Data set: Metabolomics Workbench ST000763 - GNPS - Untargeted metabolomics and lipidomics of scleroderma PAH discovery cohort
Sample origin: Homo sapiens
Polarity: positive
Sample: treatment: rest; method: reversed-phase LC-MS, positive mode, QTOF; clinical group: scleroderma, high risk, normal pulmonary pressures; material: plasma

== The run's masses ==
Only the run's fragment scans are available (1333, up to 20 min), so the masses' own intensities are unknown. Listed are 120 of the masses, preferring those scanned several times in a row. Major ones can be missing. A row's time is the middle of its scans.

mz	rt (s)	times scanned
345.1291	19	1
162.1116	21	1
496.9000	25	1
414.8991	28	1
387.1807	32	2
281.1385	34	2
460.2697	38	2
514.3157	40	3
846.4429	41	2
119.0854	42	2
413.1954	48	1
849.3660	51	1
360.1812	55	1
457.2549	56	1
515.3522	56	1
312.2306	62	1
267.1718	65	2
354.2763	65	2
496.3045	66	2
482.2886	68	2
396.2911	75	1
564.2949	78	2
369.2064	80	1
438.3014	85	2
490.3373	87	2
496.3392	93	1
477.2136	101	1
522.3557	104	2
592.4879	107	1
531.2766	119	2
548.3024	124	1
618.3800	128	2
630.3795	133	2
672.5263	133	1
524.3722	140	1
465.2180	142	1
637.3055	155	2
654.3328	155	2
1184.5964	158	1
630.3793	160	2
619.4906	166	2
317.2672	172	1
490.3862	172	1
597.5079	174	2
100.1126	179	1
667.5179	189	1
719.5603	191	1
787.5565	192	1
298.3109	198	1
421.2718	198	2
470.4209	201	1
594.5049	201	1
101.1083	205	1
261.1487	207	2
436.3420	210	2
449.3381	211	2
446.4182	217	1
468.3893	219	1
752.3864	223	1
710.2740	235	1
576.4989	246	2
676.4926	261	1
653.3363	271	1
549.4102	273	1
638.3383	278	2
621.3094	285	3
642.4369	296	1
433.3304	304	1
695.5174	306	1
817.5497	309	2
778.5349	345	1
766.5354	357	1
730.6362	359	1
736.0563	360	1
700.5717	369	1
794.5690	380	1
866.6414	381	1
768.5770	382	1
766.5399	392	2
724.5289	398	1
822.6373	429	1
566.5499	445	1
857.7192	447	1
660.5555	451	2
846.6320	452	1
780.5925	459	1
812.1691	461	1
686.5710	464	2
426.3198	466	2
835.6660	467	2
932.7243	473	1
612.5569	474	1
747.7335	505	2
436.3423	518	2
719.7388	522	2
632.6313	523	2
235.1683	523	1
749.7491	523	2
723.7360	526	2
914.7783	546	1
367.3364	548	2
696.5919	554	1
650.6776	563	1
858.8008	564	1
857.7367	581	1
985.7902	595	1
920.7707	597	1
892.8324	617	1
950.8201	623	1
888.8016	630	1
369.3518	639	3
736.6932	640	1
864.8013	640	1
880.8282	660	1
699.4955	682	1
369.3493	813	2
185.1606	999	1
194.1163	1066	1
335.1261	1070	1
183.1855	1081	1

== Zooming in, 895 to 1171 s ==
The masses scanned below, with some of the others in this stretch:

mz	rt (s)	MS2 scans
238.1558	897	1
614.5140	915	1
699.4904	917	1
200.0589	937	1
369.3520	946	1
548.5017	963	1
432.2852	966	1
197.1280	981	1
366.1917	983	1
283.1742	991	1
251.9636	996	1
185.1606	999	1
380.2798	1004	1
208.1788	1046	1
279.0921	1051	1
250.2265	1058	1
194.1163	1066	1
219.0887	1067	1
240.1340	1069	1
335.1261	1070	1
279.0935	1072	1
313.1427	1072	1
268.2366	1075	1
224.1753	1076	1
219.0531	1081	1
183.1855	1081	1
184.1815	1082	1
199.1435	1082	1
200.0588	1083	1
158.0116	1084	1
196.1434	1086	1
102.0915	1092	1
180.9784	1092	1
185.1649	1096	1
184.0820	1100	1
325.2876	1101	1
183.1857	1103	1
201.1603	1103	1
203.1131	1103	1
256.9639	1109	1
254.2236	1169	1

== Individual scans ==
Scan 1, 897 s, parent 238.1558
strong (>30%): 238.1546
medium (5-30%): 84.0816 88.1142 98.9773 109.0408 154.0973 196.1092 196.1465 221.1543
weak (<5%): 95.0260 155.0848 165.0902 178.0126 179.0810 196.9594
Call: Mass differences fit C2H2O to 196.1465, C3H6 to 196.1092. Fragments with one fitting formula: 154.0973 C7H12N3O+, 84.0816 C5H10N+.

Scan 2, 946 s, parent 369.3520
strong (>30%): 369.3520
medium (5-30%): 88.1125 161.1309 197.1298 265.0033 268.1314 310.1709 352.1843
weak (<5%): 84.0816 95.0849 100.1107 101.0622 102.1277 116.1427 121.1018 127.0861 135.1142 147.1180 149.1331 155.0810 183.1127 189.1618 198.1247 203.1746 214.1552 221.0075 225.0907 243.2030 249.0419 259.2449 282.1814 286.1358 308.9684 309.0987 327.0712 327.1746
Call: Fragments with one fitting formula: 149.1331 C11H17+, 147.1180 C11H15+, 102.1277 C6H16N+, 88.1125 C5H14N+, 84.0816 C5H10N+.

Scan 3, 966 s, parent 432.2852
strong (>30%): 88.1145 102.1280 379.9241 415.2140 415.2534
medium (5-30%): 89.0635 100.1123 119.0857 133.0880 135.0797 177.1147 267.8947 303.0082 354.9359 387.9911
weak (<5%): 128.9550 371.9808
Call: Fragments with one fitting formula: 119.0857 C9H11+, 102.1280 C6H16N+, 100.1123 C6H14N+.

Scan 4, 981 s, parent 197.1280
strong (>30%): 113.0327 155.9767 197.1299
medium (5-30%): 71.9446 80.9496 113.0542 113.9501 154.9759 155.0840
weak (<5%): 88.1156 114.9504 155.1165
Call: Best ion formula, uncertain: C10H17N2O2+. This spectrum alone may not be enough to confirm it.

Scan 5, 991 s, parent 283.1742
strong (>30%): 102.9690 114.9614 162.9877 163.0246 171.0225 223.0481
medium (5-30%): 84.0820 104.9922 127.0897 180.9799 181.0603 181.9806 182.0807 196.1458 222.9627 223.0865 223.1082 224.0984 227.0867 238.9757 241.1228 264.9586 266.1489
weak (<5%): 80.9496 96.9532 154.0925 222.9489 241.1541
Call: Mass differences fit NH3 to 266.1489. Fragments with one fitting formula: 84.0820 C5H10N+.

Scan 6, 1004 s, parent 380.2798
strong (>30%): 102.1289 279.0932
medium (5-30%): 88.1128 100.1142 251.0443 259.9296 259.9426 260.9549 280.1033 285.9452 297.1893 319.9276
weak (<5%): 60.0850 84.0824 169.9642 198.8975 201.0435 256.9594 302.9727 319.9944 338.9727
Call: Fragments with one fitting formula: 102.1289 C6H16N+, 88.1128 C5H14N+.

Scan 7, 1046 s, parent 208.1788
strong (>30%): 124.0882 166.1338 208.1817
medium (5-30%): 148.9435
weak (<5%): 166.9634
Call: Likely formula C12H21N3 ([M+H]+, ion C12H22N3+). Confidence 0.79.

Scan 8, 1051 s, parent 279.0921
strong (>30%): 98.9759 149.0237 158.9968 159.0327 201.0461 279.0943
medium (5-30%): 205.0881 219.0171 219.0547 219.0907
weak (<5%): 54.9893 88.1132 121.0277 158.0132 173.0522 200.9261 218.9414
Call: Likely metal adduct ion. Confidence 0.56.

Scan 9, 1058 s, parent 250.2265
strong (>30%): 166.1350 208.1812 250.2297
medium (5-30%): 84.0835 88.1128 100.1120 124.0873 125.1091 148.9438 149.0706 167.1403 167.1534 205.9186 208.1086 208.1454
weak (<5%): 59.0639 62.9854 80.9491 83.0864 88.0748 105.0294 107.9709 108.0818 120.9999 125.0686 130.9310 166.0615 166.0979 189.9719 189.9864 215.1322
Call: Best ion formula, uncertain: C15H28N3+. A better scan would help confirm this. Confidence 0.51.

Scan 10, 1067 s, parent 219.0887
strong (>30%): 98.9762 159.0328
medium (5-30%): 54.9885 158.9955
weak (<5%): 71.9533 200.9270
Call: Likely metal adduct ion. Confidence 0.71.

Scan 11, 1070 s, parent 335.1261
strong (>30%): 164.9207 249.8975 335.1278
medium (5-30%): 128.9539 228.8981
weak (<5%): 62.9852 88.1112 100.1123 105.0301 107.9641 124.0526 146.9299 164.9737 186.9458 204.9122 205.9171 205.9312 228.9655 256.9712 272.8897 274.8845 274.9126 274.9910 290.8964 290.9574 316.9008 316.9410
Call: Best ion formula, uncertain: C19H20NaO4+. Another ion of the same compound would help confirm this.

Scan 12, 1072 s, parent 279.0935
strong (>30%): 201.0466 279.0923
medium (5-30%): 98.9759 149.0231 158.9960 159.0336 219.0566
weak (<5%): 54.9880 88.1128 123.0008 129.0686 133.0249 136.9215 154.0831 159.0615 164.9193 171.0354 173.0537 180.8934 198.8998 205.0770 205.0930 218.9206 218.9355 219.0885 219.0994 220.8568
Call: Mass differences fit C6H6 to 201.0466. [M+H]+ of C18H15OP; probably Triphenylphosphine oxide, O=P(c1ccccc1)(c1ccccc1)c1ccccc1 or a near isomer.

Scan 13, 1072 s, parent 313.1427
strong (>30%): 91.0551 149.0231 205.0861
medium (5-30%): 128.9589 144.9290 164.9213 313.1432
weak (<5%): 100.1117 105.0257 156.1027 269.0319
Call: Fragment formulas: 149.0231 C8H5O3+, 91.0551 C7H7+. [M+H]+ of C19H20O4; probably Benzyl butyl phthalate, CCCCOC(=O)c1ccccc1C(=O)OCc1ccccc1 or a near isomer. Confidence 0.80. Class: Benzene and substituted derivatives.
Candidates for C19H20O4 [M+H]+, with the chance of each: Benzyl butyl phthalate, CCCCOC(=O)c1ccccc1C(=O)OCc1ccccc1: 0.44; other: 0.56

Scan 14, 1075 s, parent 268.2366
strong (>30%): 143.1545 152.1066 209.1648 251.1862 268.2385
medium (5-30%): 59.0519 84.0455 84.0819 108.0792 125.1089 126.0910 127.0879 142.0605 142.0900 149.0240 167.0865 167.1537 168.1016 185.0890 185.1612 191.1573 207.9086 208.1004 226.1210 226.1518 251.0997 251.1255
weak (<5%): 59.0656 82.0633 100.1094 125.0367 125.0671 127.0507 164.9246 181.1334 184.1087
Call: Mass differences fit C3H9N to 209.1648. Fragments with one fitting formula: 143.1545 C8H19N2+.

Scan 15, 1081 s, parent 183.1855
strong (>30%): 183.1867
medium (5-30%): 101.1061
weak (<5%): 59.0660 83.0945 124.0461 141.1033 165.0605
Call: Best ion formula, uncertain: C11H23N2+. A better scan would help confirm this.

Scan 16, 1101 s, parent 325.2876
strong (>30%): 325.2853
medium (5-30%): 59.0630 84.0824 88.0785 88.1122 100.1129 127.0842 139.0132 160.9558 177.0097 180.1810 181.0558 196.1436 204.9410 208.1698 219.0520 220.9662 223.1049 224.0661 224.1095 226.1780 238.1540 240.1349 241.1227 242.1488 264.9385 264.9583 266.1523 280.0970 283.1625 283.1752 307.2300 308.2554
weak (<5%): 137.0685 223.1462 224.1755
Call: Fragments with one fitting formula: 100.1129 C6H14N+, 88.1122 C5H14N+.

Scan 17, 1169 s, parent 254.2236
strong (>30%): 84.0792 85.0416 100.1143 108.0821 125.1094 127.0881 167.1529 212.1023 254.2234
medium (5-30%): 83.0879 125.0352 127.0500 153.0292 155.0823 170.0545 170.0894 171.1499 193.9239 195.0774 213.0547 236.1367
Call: Fragments with one fitting formula: 108.0821 C7H10N+.

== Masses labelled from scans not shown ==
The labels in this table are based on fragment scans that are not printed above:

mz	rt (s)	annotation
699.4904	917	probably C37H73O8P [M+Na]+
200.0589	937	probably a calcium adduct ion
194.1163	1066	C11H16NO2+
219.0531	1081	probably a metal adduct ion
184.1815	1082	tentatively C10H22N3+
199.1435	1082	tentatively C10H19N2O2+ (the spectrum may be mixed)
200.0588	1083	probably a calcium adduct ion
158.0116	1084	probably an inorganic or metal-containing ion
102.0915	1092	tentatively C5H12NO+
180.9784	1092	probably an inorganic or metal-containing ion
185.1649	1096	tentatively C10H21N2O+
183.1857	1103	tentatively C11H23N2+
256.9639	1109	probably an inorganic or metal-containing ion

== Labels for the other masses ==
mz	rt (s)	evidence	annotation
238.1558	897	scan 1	no label
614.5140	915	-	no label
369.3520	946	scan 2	no label
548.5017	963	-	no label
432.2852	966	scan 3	no label
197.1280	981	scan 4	tentatively C10H17N2O2+
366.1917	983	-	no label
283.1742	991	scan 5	no label
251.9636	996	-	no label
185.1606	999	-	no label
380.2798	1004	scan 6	no label
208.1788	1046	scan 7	probably C12H21N3 [M+H]+
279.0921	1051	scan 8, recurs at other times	probably a metal adduct ion (perhaps background, or a peak's tail)
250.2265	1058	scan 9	tentatively C15H28N3+
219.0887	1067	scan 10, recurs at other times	probably a metal adduct ion (perhaps background, or a peak's tail)
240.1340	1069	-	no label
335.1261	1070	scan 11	tentatively C19H20NaO4+
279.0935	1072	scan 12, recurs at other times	likely Triphenylphosphine oxide or an isomer, C18H15OP [M+H]+, usually a lab contaminant (perhaps background, or a peak's tail)
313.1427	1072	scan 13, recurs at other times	likely Benzyl butyl phthalate or an isomer, C19H20O4 [M+H]+, usually a lab contaminant (perhaps background, or a peak's tail)
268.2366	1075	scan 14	no label
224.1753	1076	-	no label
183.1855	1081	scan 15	tentatively C11H23N2+
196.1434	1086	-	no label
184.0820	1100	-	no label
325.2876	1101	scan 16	no label
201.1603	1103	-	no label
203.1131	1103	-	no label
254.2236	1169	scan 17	no label